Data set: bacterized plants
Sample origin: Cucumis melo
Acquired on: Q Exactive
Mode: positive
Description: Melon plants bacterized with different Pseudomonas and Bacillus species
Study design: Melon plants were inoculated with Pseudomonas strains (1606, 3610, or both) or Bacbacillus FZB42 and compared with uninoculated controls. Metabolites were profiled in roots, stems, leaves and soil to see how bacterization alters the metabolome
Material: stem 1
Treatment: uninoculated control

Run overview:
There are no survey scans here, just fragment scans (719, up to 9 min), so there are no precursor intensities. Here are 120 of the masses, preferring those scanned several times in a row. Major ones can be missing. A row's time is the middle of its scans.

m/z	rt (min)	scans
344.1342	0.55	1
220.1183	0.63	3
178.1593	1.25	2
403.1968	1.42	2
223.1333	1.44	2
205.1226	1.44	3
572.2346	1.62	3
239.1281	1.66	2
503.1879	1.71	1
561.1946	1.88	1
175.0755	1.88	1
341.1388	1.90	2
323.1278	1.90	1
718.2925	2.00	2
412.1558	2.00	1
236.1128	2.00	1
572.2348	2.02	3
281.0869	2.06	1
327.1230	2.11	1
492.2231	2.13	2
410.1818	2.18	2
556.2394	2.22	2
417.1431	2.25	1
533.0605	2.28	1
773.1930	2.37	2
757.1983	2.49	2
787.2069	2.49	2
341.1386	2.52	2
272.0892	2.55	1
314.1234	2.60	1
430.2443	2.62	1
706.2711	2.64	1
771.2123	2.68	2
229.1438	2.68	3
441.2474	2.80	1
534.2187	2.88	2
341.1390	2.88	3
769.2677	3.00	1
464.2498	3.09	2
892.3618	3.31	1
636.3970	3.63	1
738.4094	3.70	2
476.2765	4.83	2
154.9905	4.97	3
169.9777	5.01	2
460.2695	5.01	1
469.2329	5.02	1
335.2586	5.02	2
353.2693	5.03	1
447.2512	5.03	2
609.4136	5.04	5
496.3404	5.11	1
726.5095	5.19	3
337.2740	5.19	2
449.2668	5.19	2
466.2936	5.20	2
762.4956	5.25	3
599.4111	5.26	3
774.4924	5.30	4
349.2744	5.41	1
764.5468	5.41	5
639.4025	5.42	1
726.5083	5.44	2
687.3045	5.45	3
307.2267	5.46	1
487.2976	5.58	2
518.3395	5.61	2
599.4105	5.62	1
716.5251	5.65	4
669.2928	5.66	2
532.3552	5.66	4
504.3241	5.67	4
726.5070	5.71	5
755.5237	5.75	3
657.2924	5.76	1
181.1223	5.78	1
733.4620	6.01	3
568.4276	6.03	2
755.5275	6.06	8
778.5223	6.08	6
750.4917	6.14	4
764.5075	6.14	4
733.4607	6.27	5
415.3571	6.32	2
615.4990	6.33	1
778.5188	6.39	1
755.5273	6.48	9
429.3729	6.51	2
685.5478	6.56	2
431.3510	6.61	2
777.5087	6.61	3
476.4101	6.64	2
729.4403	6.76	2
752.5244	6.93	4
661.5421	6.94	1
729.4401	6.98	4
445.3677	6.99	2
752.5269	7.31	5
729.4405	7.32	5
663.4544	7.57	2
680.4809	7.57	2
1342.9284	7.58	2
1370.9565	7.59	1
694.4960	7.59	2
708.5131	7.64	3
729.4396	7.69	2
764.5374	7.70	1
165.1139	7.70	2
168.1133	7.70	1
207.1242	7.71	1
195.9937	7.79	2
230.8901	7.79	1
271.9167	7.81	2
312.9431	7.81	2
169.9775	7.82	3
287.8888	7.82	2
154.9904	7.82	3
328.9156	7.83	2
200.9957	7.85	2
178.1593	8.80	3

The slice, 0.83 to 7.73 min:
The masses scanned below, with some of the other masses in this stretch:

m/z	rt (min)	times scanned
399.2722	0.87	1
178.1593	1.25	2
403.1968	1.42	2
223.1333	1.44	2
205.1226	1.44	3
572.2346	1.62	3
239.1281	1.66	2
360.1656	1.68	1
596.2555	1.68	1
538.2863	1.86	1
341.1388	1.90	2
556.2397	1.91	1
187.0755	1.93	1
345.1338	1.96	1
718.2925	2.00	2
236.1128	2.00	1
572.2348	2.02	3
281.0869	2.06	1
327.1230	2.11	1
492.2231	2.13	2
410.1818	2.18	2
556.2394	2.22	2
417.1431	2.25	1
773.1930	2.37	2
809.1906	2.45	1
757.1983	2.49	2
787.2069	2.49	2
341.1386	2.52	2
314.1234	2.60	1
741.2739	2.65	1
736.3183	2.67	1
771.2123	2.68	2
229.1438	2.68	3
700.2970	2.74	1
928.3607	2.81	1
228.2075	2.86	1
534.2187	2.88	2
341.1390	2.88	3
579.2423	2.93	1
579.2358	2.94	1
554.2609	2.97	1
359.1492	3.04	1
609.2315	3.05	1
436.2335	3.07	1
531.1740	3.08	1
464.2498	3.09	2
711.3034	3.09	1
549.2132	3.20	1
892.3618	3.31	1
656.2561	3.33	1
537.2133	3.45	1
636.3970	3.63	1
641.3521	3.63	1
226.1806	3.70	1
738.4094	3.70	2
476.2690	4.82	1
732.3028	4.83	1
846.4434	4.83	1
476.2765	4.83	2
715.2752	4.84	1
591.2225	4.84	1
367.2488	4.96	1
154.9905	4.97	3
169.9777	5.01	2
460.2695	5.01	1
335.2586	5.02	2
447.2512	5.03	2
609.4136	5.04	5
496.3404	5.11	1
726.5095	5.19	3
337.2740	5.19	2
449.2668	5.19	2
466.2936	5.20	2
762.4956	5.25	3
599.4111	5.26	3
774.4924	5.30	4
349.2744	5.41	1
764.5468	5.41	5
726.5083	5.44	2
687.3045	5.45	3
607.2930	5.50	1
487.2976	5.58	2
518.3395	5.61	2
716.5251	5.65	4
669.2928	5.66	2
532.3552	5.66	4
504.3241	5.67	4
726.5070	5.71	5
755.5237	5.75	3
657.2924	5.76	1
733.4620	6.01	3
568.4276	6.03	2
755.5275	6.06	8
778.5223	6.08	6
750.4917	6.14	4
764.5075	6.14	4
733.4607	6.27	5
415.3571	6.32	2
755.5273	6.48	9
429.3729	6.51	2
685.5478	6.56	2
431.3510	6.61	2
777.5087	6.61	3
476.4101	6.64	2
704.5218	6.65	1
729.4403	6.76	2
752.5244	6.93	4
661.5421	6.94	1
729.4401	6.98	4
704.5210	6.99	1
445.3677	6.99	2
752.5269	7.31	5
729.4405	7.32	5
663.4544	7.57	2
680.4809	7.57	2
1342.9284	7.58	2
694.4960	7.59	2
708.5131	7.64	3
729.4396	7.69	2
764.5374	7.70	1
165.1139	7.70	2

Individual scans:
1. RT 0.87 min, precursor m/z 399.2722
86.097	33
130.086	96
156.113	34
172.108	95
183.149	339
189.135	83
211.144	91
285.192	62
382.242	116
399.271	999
Likely formula C18H34N6O4 ([M+H]+, ion C18H35N6O4+).
Peak formulas, by exact mass: 86.097 C5H12N+ | 130.086 C6H12NO2+ | 156.113 C7H14N3O+ | 172.108 C7H14N3O2+ | 183.149 C10H19N2O+ | 189.135 C7H17N4O2+ | 211.144 C11H19N2O2+ | 285.192 C13H25N4O3+ | 399.271 C18H35N6O4+ precursor

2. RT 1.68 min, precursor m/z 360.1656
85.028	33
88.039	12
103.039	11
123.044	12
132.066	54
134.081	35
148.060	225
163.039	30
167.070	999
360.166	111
The ion is best explained as C16H26NO8+.
Peak formulas, by exact mass: 167.070 C9H11O3+ | 360.166 C16H26NO8+ precursor

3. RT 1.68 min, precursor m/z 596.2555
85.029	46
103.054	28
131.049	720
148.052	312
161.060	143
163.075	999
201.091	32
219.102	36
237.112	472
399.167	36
Likely formula C25H38O15 ([M+NH4]+, ion C25H42NO15+).
Peak formulas, by exact mass: 85.029 C4H5O2+ | 131.049 C9H7O+ | 148.052 C9H8O2+• | 161.060 C10H9O2+ | 163.075 C10H11O2+ | 237.112 C13H17O4+

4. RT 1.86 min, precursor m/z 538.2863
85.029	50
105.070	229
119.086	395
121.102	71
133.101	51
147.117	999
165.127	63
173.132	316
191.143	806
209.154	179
Likely formula C24H40O12 ([M+NH4]+, ion C24H44NO12+).
Peak formulas, by exact mass: 85.029 C4H5O2+ | 105.070 C8H9+ | 119.086 C9H11+ | 121.102 C9H13+ | 133.101 C10H13+ | 147.117 C11H15+ | 165.127 C11H17O+ | 173.132 C13H17+ | 191.143 C13H19O+ | 209.154 C13H21O2+

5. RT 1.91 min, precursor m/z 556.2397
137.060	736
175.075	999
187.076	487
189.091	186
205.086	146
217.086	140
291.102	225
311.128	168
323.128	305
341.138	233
[M+NH4]+ of C26H34O12; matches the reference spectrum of O(C)c1cc(C2OCC(C(O)c3ccc(O)c(OC)c3)C2CO)ccc1OC1OC(CO)C(O)C(O)C1O. Could also be olivil 4-O-glucopyranoside (COc1cc(CC2(O)COC(c3ccc(OC4OC(CO)C(O)C(O)C4O)c(OC)c3)C2CO)ccc1O).
Peak formulas, by exact mass: 137.060 C8H9O2+ | 175.075 C11H11O2+ | 187.076 C12H11O2+ | 189.091 C12H13O2+ | 205.086 C12H13O3+ | 217.086 C13H13O3+ | 291.102 C19H15O3+

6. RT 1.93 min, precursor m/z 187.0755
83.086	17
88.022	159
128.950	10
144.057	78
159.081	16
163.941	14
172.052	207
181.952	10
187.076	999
Ion formula C12H11O2+; adduct and structure open.
Peak formulas, by exact mass: 144.057 C10H8O+• | 159.081 C11H11O+ (CO lost) | 172.052 C11H8O2+• | 187.076 C12H11O2+ precursor

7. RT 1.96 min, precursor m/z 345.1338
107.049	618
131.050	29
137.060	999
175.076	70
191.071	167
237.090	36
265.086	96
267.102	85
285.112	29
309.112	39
Ion formula C19H21O6+; adduct and structure open.
Peak formulas, by exact mass: 107.049 C7H7O+ | 137.060 C8H9O2+ | 175.076 C11H11O2+ | 191.071 C11H11O3+ | 265.086 C17H13O3+ | 267.102 C17H15O3+ (C2H6O3 lost)

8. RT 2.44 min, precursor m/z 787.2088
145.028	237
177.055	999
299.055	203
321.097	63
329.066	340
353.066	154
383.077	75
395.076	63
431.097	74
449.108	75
[M+H]+ of C37H38O19: COc1cc(C=CC(=O)OCC2OC(OC3C(c4c(O)cc5oc(-c6ccc(O)c(O)c6)cc(=O)c5c4O)OC(CO)C(O)C3O)C(O)C(O)C2O)ccc1O, or an isomer much like it. Likely class: Flavonoids.
Peak formulas, by exact mass: 145.028 C9H5O2+ | 177.055 C10H9O3+ | 299.055 C16H11O6+ | 321.097 C16H17O7+ | 329.066 C17H13O7+ | 353.066 C19H13O7+ | 383.077 C20H15O8+ | 395.076 C21H15O8+ | 431.097 C21H19O10+ | 449.108 C21H21O11+
Structure candidates for C37H38O19 [M+H]+, most likely first: 0.19 COc1cc(C=CC(=O)OCC2OC(OC3C(c4c(O)cc5oc(-c6ccc(O)c(O)c6)cc(=O)c5c4O)OC(CO)C(O)C3O)C(O)C(O)C2O)ccc1O | 0.08 7-O-(6-feruoylglucosyl)isoorientin, COc1cc(C=CC(=O)OCC2OC(Oc3cc4oc(-c5ccc(O)c(O)c5)cc(=O)c4c(O)c3C3OC(CO)C(O)C(O)C3O)C(O)C(O)C2O)ccc1O | 0.73 other

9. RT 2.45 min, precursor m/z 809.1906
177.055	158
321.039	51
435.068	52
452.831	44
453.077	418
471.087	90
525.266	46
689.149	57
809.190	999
Appears at about the same time as scan 8, and together they fit one molecule, C37H38O19, as [M+H]+ there and [M+Na]+ here. So this ion is probably C37H38NaO19+.

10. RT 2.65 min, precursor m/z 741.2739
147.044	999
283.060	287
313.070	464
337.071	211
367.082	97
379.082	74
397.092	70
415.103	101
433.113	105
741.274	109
Formula candidates: C36H46NaO15+ 0.29. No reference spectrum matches.

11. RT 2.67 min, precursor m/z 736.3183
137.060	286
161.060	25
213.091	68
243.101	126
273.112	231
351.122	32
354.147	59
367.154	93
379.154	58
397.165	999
Formula candidates: C36H50NO15+ 0.62. Assuming C36H50NO15+: fragment formulas: 397.165 C23H25O6+, 379.154 C23H23O5+, 367.154 C22H23O5+, 273.112 C16H17O4+, 243.101 C15H15O3+, 213.091 C14H13O2+, 137.060 C8H9O2+. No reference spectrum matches.

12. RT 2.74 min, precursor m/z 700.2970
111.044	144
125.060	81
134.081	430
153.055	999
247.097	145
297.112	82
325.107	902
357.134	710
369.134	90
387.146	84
Best ion formula, uncertain: C36H46NO13+. Another ion of the same compound would help confirm this.
Peak formulas, by exact mass: 111.044 C6H7O2+ | 125.060 C7H9O2+ | 134.081 C5H12NO3+ | 153.055 C8H9O3+ | 247.097 C14H15O4+ | 297.112 C18H17O4+ | 325.107 C19H17O5+ | 357.134 C20H21O6+ | 369.134 C21H21O6+

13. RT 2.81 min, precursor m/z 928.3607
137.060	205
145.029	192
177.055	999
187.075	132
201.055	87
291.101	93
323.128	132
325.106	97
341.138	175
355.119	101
Likely formula C46H54O19 ([M+NH4]+, ion C46H58NO19+).
Peak formulas, by exact mass: 137.060 C8H9O2+ | 145.029 C9H5O2+ | 177.055 C10H9O3+ | 187.075 C12H11O2+ | 201.055 C12H9O3+ | 291.101 C19H15O3+ | 323.128 C20H19O4+ | 325.106 C19H17O5+ | 341.138 C20H21O5+ | 355.119 C23H17NO3+•

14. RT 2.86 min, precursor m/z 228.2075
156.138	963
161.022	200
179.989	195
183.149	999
Best ion formula, uncertain: C12H26N3O+. This scan alone may not settle the call.
Peak formulas, by exact mass: 156.138 C9H18NO+ (C3H8N2 lost) | 183.149 C10H19N2O+ (C2H7N lost)

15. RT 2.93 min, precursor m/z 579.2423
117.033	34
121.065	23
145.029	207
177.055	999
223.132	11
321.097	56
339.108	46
Best ion formula, uncertain: C29H39O12+.
Peak formulas, by exact mass: 145.029 C9H5O2+ | 177.055 C10H9O3+ | 321.097 C16H17O7+ | 339.108 C16H19O8+

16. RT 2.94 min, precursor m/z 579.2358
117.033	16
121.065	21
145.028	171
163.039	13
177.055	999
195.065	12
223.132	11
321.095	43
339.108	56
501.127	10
Formula candidates: C29H40O10P+ 0.33. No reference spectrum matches.

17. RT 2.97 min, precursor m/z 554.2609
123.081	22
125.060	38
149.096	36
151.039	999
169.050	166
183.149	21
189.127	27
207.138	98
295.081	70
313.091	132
Likely formula C27H36O11 ([M+NH4]+, ion C27H40NO11+).
Peak formulas, by exact mass: 151.039 C8H7O3+ | 169.050 C8H9O4+ | 207.138 C13H19O2+ | 295.081 C14H15O7+ | 313.091 C14H17O8+
Structure candidates for C27H36O11 [M+NH4]+, most likely first: 0.12 COc1cc(C(=O)OCC2OC(OC(C)C=CC3(O)C(C)=CC(=O)CC3(C)C)C(O)C(O)C2O)ccc1O (in silico) | 0.03 COc1cc(C(=O)OCC2OC(OC(C)C=CC3C4(C)COC3(C)CC(=O)C4)C(O)C(O)C2O)ccc1O (in silico) | 0.85 other

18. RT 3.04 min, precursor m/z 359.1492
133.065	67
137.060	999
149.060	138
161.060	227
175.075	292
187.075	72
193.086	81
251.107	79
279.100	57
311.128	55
[M+H-H2O]+ of C20H24O7; a weak lead is COc1cc(C(O)C(CO)Oc2ccc(C=CCO)cc2OC)ccc1O or something close to it.
Peak formulas, by exact mass: 133.065 C9H9O+ | 137.060 C8H9O2+ | 149.060 C9H9O2+ | 161.060 C10H9O2+ | 175.075 C11H11O2+ | 187.075 C12H11O2+ | 193.086 C11H13O3+ | 251.107 C17H15O2+ | 311.128 C19H19O4+ (CH4O2 lost)
Structure candidates for C20H24O7 [M+H-H2O]+, most likely first: 0.35 COc1cc(C(O)C(CO)Oc2ccc(C=CCO)cc2OC)ccc1O | 0.65 other

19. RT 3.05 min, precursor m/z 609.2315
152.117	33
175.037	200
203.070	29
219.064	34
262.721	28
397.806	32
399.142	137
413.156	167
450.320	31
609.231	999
Best ion formula, uncertain: C31H38NaO11+.
Peak formulas, by exact mass: 175.037 C8H8NaO3+ | 203.070 C12H11O3+ | 219.064 C12H11O4+ | 399.142 C20H24NaO7+ | 413.156 C21H26NaO7+ | 609.231 C31H38NaO11+ precursor
Structure candidates for C31H38O11 [M+Na]+, most likely first: 0.24 COc1cc(C(O)C(CO)Oc2c(OC)cc(C3Oc4c(OC)cc(CCCO)cc4C3CO)cc2OC)ccc1O | 0.19 COc1cc(CC2COC(c3cc(OC)c(OC(CO)C(O)c4ccc(O)c(OC)c4)c(OC)c3)C2CO)ccc1O | 0.57 other

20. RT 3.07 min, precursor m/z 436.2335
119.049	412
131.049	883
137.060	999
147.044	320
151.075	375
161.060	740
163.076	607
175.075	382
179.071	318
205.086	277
Best ion formula, uncertain: C23H34NO7+.
Peak formulas, by exact mass: 119.049 C8H7O+ | 131.049 C9H7O+ | 137.060 C8H9O2+ | 147.044 C9H7O2+ | 151.075 C9H11O2+ | 161.060 C10H9O2+ | 163.076 C10H11O2+ | 175.075 C11H11O2+ | 179.071 C10H11O3+ | 205.086 C12H13O3+

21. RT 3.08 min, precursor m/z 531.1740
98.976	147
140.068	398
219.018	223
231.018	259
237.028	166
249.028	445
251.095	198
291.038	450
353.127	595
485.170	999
Best ion formula, uncertain: C27H28N2NaO8+. Another ion of the same compound would help confirm this.
Peak formulas, by exact mass: 140.068 C5H11NNaO2+ | 251.095 C16H13NO2+• | 291.038 C14H8N2NaO4+ | 353.127 C21H18N2NaO2+ | 485.170 C26H26N2NaO6+ (CH2O2 lost)

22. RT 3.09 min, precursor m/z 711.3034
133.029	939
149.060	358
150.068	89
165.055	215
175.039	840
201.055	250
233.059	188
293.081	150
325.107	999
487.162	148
Formula candidates: C38H47O13+ 0.14. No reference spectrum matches.

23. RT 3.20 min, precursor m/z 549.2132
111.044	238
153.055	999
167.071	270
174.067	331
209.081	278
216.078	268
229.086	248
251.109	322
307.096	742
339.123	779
Best ion formula, uncertain: C31H33O9+.
Peak formulas, by exact mass: 111.044 C6H7O2+ | 153.055 C8H9O3+ | 167.071 C9H11O3+ | 174.067 C11H10O2+• | 209.081 C11H13O4+ | 216.078 C13H12O3+• | 229.086 C14H13O3+ | 307.096 C19H15O4+ | 339.123 C20H19O5+

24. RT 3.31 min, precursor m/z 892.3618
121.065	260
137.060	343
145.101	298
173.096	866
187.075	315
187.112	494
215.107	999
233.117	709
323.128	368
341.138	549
Best ion formula, uncertain: C43H58NO19+. This scan alone may not settle the call.
Peak formulas, by exact mass: 121.065 C8H9O+ | 137.060 C8H9O2+ | 145.101 C11H13+ | 173.096 C12H13O+ | 187.075 C12H11O2+ | 187.112 C13H15O+ | 215.107 C14H15O2+ | 233.117 C14H17O3+ | 323.128 C20H19O4+ | 341.138 C20H21O5+

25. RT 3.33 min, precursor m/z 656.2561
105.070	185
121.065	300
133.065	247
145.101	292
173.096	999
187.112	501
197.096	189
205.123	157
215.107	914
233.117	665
Formula candidates: C30H42NO15+ 0.84. If right, neutral C30H38O15, [M+NH4]+. Assuming C30H42NO15+: peaks explained: 233.117 C14H17O3+, 215.107 C14H15O2+, 205.123 C13H17O2+, 197.096 C14H13O+, 187.112 C13H15O+, 173.096 C12H13O+, 145.101 C11H13+, 133.065 C9H9O+, 121.065 C8H9O+, 105.070 C8H9+. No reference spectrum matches.

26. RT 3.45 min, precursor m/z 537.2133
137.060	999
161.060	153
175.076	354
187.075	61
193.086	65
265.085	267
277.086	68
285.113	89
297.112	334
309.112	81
Likely formula C30H32O9 ([M+H]+, ion C30H33O9+).
Peak formulas, by exact mass: 137.060 C8H9O2+ | 161.060 C10H9O2+ | 175.076 C11H11O2+ | 187.075 C12H11O2+ | 193.086 C11H13O3+ | 265.085 C17H13O3+ | 277.086 C18H13O3+ | 285.113 C17H17O4+ | 297.112 C18H17O4+ | 309.112 C19H17O4+
Structure candidates, most likely first: 0.14 COc1cc(C2Oc3c(OC)cc(C4Oc5c(OC)cc(C=CCO)cc5C4CO)cc3C2CO)ccc1O as [M+H]+ | 0.08 COc1cc(C(O)C(CO)Oc2ccc(C3Oc4c(OC)cc(C=CCO)cc4C3CO)cc2OC)ccc1O as [M+H-H2O]+ | 0.78 other

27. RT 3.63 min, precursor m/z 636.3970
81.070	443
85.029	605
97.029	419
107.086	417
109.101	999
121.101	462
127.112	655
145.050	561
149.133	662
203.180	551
Likely formula C31H54O12 ([M+NH4]+, ion C31H58NO12+).
Peak formulas, by exact mass: 81.070 C6H9+ | 85.029 C4H5O2+ | 97.029 C5H5O2+ | 107.086 C8H11+ | 109.101 C8H13+ | 121.101 C9H13+ | 127.112 C8H15O+ | 145.050 C6H9O4+ | 149.133 C11H17+ | 203.180 C15H23+

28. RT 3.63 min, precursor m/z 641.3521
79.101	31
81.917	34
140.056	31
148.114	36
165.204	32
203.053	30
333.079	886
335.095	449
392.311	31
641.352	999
Appears at about the same time as scan 27, and together they fit one molecule, C31H54O12, as [M+NH4]+ there and [M+Na]+ here. The ion is then C31H54NaO12+.
Peak formulas, by exact mass: 333.079 C11H18NaO10+ | 335.095 C11H20NaO10+ | 641.352 C31H54NaO12+ precursor

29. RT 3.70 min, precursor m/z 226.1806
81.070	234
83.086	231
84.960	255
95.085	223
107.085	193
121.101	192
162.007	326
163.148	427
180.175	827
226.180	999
Best ion formula, uncertain: C13H24NO2+.
Peak formulas, by exact mass: 81.070 C6H9+ | 83.086 C6H11+ | 95.085 C7H11+ | 107.085 C8H11+ | 121.101 C9H13+ | 163.148 C12H19+ (CH5NO2 lost) | 180.175 C12H22N+ (CH2O2 lost) | 226.180 C13H24NO2+ precursor

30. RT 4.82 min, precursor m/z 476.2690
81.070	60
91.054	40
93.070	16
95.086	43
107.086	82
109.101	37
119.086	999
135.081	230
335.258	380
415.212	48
Fragments with one fitting formula: 135.081 C9H11O+, 119.086 C9H11+, 107.086 C8H11+, 81.070 C6H9+. Formula candidates: C23H42NO7S+ 0.32. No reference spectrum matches.

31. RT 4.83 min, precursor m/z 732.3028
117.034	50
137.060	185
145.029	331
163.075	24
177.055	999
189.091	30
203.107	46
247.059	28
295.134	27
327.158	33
Tentatively COc1cc(C=CC(=O)OCC(Cc2ccc(O)c(OC)c2)C(COC(=O)C=Cc2ccc(O)c(OC)c2)Cc2ccc(O)c(OC)c2)ccc1O (C40H42O12, [M+NH4]+). Likely class: Dibenzylbutane lignans.
Peak formulas, by exact mass: 117.034 C8H5O+ | 137.060 C8H9O2+ | 145.029 C9H5O2+ | 177.055 C10H9O3+ | 203.107 C13H15O2+
Structure candidates for C40H42O12 [M+NH4]+, most likely first: 0.65 COc1cc(C=CC(=O)OCC(Cc2ccc(O)c(OC)c2)C(COC(=O)C=Cc2ccc(O)c(OC)c2)Cc2ccc(O)c(OC)c2)ccc1O | 0.07 COc1ccc(C=CC(=O)OCC(Cc2ccc(O)c(OC)c2)C(COC(=O)C=Cc2ccc(O)c(OC)c2)Cc2ccc(O)c(OC)c2)cc1O | 0.28 other

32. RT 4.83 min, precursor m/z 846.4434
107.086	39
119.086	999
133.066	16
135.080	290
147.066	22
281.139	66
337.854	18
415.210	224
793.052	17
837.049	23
Fragments with one fitting formula: 135.080 C9H11O+, 119.086 C9H11+. Formula: undetermined. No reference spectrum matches.

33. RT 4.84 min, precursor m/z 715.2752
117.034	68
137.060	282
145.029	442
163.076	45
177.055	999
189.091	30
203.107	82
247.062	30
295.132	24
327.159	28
Comes out with scan 31, and the two masses fit one molecule, C40H42O12, as [M+NH4]+ there and [M+H]+ here. So this ion is probably C40H43O12+.
Peak formulas, by exact mass: 117.034 C8H5O+ | 137.060 C8H9O2+ | 145.029 C9H5O2+ | 163.076 C10H11O2+ | 177.055 C10H9O3+ | 203.107 C13H15O2+

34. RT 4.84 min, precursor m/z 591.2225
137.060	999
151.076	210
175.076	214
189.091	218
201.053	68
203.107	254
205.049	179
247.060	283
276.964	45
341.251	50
Fragments with one fitting formula: 151.076 C9H11O2+, 137.060 C8H9O2+. Formula: undetermined. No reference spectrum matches.

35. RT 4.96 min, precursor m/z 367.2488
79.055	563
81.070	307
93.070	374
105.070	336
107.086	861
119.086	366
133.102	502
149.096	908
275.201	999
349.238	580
Tentatively the lipid MG 18:4;O (C21H34O5, [M+H]+).
Peak formulas, by exact mass: 79.055 C6H7+ | 81.070 C6H9+ | 93.070 C7H9+ | 105.070 C8H9+ | 107.086 C8H11+ | 119.086 C9H11+ | 133.102 C10H13+ | 149.096 C10H13O+ | 275.201 C18H27O2+ (C3H8O3 lost) | 349.238 C21H33O4+ (H2O lost)

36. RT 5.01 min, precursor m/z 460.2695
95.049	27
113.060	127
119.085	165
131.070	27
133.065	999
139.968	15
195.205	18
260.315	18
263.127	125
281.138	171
Best ion formula, uncertain: C26H38NO6+.
Peak formulas, by exact mass: 113.060 C6H9O2+ | 119.085 C9H11+ | 133.065 C9H9O+ | 263.127 C15H19O4+ | 281.138 C15H21O5+

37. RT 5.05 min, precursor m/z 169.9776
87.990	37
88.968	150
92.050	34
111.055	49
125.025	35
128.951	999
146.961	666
Reads as inorganic or metal-containing ion.

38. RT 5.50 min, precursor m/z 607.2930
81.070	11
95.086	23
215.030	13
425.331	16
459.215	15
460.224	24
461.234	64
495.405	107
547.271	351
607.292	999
Best ion formula, uncertain: C36H39N4O5+.
Peak formulas, by exact mass: 95.086 C7H11+ | 460.224 C27H30N3O4+ | 461.234 C30H29N4O+ | 547.271 C34H35N4O3+ (C2H4O2 lost) | 607.292 C36H39N4O5+ precursor
Structure candidates for C36H38N4O5 [M+H]+, most likely first: 0.09 C=CC1=C(C)c2cc3nc(c4c5[nH]c(cc6[nH]c(cc1n2)c(C)c6CC)c(C)c5C(=O)OC(=O)C4)C(CCCOC(C)=O)C3C | 0.06 C=Cc1c(C)c2cc3c(C=C)c(C)c(cc4nc(cc5nc(cc1[nH]2)C(C)=C5CCC(=O)O)C(CCC(=O)O)=C4C)n3CCO | 0.04 C=CC1=C(C)c2cc3[nH]c(cc4c(CCC(=O)O)c(C)c(cc5nc(cc1n2)C(C)=C5C=C)n4CCO)c(CCC(=O)O)c3C | 0.81 other

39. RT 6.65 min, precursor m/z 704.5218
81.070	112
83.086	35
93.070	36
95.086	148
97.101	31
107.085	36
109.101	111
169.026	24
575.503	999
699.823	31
[M+NH4]+ of C38H71O8P; a weak lead is CCCCCC=CCC=CCCCCCCCC(=O)OC(COC(=O)CCCCCCCCCCCCCCC)COP(=O)(O)OC or something close to it.
Peak formulas, by exact mass: 81.070 C6H9+ | 95.086 C7H11+ | 109.101 C8H13+ | 575.503 C37H67O4+

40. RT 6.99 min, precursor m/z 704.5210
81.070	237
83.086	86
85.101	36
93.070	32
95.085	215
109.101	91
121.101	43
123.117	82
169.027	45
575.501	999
Ion formula C38H75NO8P+; adduct and structure open.

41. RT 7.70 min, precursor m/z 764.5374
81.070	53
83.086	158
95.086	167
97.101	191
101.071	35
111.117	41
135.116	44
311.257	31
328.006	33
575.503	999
Fragments with one fitting formula: 97.101 C7H13+, 95.086 C7H11+, 83.086 C6H11+, 81.070 C6H9+. Formula: undetermined. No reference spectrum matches.

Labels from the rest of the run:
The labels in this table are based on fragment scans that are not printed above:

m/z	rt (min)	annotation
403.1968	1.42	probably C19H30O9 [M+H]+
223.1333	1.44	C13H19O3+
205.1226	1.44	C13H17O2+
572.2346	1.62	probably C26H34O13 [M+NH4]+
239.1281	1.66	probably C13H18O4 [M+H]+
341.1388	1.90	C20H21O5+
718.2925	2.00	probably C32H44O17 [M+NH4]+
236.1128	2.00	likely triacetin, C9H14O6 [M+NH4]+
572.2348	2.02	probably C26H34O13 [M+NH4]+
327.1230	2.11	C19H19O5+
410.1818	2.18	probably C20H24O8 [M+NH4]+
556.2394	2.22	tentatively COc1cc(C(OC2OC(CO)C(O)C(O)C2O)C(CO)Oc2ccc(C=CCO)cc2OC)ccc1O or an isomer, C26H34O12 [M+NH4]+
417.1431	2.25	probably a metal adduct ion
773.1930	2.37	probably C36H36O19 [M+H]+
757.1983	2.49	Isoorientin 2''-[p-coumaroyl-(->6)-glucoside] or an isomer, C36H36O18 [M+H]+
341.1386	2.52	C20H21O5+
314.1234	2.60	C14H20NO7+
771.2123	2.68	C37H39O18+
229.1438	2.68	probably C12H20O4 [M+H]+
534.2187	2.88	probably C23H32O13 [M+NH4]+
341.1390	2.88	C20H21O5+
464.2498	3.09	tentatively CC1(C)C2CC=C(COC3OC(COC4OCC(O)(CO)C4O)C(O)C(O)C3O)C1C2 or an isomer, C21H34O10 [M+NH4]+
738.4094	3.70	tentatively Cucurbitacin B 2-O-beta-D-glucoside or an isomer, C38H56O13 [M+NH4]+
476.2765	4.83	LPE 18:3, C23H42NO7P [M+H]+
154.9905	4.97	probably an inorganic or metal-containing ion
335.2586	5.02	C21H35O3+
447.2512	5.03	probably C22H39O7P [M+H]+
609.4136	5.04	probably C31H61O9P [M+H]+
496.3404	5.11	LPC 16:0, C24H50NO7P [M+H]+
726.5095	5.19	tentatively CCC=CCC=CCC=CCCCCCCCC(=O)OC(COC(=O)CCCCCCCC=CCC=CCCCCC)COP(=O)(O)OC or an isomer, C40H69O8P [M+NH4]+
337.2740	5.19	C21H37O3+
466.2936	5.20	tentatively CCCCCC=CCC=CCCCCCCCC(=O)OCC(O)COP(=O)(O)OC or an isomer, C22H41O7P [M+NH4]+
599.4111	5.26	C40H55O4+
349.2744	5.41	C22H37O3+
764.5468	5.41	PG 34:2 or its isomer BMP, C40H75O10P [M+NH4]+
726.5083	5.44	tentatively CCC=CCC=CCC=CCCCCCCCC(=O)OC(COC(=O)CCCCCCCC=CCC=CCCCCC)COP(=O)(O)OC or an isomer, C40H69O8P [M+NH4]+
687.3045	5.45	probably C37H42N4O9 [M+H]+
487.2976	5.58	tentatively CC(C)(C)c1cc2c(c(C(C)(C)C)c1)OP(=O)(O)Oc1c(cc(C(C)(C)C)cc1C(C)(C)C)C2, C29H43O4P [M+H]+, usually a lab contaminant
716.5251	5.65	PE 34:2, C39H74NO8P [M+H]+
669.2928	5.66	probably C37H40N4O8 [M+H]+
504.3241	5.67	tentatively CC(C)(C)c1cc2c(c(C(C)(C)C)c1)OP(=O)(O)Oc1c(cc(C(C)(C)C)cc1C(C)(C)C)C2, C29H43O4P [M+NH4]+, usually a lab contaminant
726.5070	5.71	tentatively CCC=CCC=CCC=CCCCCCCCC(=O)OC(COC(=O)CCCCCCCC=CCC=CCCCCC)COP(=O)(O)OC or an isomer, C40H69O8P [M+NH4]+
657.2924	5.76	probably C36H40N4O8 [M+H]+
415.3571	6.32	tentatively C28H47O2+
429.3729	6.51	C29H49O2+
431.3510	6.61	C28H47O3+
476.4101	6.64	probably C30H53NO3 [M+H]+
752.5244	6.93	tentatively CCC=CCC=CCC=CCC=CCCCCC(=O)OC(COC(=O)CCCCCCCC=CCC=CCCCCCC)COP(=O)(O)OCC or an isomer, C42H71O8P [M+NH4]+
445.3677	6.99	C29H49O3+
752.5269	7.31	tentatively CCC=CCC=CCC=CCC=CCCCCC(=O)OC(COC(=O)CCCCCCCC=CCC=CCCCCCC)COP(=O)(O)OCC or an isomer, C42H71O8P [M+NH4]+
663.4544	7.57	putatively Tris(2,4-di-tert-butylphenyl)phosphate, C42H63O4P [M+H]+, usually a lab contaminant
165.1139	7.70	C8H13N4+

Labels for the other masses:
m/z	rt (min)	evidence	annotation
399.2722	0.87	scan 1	probably C18H34N6O4 [M+H]+
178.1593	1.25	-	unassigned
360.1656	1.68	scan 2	C16H26NO8+
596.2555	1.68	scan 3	probably C25H38O15 [M+NH4]+
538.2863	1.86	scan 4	probably C24H40O12 [M+NH4]+
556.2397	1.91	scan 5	putatively COc1cc(C(O)C2COC(c3ccc(OC4OC(CO)C(O)C(O)C4O)c(OC)c3)C2CO)ccc1O or an isomer, C26H34O12 [M+NH4]+
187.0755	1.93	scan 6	C12H11O2+
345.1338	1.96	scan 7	C19H21O6+
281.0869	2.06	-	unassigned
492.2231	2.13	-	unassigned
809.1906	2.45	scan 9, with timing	probably [M+Na]+ of the molecule that gives 787.2069 (C37H38O19)
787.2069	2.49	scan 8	COc1cc(C=CC(=O)OCC2OC(OC3C(c4c(O)cc5oc(-c6ccc(O)c(O)c6)cc(=O)c5c4O)OC(CO)C(O)C3O)C(O)C(O)C2O)ccc1O or an isomer, C37H38O19 [M+H]+
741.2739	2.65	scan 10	unassigned
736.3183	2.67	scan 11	unassigned
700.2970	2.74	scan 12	tentatively C36H46NO13+
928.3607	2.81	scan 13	probably C46H54O19 [M+NH4]+
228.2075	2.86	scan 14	tentatively C12H26N3O+
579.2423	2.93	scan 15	tentatively C29H39O12+
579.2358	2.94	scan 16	unassigned
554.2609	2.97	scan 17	probably C27H36O11 [M+NH4]+
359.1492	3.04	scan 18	tentatively COc1cc(C(O)C(CO)Oc2ccc(C=CCO)cc2OC)ccc1O or an isomer, C20H24O7 [M+H-H2O]+
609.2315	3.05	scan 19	tentatively C31H38NaO11+
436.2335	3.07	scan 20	tentatively C23H34NO7+
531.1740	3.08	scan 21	tentatively C27H28N2NaO8+
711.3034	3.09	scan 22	unassigned
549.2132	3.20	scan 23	tentatively C31H33O9+
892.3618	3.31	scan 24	tentatively C43H58NO19+
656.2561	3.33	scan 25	unassigned
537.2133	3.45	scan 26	probably C30H32O9 [M+H]+
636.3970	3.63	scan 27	probably C31H54O12 [M+NH4]+
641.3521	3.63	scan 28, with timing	probably [M+Na]+ of the molecule that gives 636.3970 (C31H54O12)
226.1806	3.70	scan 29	tentatively C13H24NO2+
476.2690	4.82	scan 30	unassigned
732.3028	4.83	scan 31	tentatively COc1cc(C=CC(=O)OCC(Cc2ccc(O)c(OC)c2)C(COC(=O)C=Cc2ccc(O)c(OC)c2)Cc2ccc(O)c(OC)c2)ccc1O, C40H42O12 [M+NH4]+
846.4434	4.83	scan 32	unassigned
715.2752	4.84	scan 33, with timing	probably [M+H]+ of the molecule that gives 732.3028 (C40H42O12)
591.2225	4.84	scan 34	unassigned
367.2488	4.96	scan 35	tentatively MG 18:4;O, C21H34O5 [M+H]+
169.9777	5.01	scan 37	probably an inorganic or metal-containing ion
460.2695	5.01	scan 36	tentatively C26H38NO6+
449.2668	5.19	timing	probably [M+H]+ of the molecule that gives 466.2936 (tentatively CCCCCC=CCC=CCCCCCCCC(=O)OCC(O)COP(=O)(O)OC or an isomer)
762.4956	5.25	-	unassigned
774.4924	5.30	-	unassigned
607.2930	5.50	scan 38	tentatively C36H39N4O5+
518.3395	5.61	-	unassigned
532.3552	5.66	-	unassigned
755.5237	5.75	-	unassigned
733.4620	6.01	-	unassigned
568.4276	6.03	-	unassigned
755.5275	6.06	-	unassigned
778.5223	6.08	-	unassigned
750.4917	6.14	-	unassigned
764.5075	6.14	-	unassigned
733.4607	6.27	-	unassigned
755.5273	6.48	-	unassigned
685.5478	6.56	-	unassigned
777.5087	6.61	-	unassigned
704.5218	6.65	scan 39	tentatively CCCCCC=CCC=CCCCCCCCC(=O)OC(COC(=O)CCCCCCCCCCCCCCC)COP(=O)(O)OC or an isomer, C38H71O8P [M+NH4]+
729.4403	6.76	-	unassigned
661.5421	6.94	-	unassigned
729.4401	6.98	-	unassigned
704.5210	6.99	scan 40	probably C38H75NO8P+
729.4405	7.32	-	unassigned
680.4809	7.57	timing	probably [M+NH4]+ of the molecule that gives 663.4544 (putatively Tris(2,4-di-tert-butylphenyl)phosphate), usually a lab contaminant
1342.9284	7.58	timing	probably [2M+NH4]+ of the molecule that gives 663.4544 (putatively Tris(2,4-di-tert-butylphenyl)phosphate), usually a lab contaminant
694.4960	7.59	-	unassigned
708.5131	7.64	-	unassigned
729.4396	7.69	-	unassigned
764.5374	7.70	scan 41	unassigned

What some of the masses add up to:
- At 2.49 min, 2 masses probably come from one molecule, COc1cc(C=CC(=O)OCC2OC(OC3C(c4c(O)cc5oc(-c6ccc(O)c(O)c6)cc(=O)c5c4O)OC(CO)C(O)C3O)C(O)C(O)C2O)ccc1O or an isomer (C37H38O19): 787.2069 [M+H]+ and 809.1906 [M+Na]+.
- At 3.63 min, 2 masses probably come from one molecule, C31H54O12: 636.3970 [M+NH4]+ and 641.3521 [M+Na]+.
- At 4.83 min, 2 masses probably come from one molecule, tentatively COc1cc(C=CC(=O)OCC(Cc2ccc(O)c(OC)c2)C(COC(=O)C=Cc2ccc(O)c(OC)c2)Cc2ccc(O)c(OC)c2)ccc1O (C40H42O12): 732.3028 [M+NH4]+ and 715.2752 [M+H]+.
- At 5.20 min, 2 masses probably come from one molecule, tentatively CCCCCC=CCC=CCCCCCCCC(=O)OCC(O)COP(=O)(O)OC or an isomer (C22H41O7P): 466.2936 [M+NH4]+ and 449.2668 [M+H]+.
- At 7.57 min, 3 masses probably come from one molecule, putatively Tris(2,4-di-tert-butylphenyl)phosphate (C42H63O4P), usually a lab contaminant: 663.4544 [M+H]+, 680.4809 [M+NH4]+ and 1342.9284 [2M+NH4]+.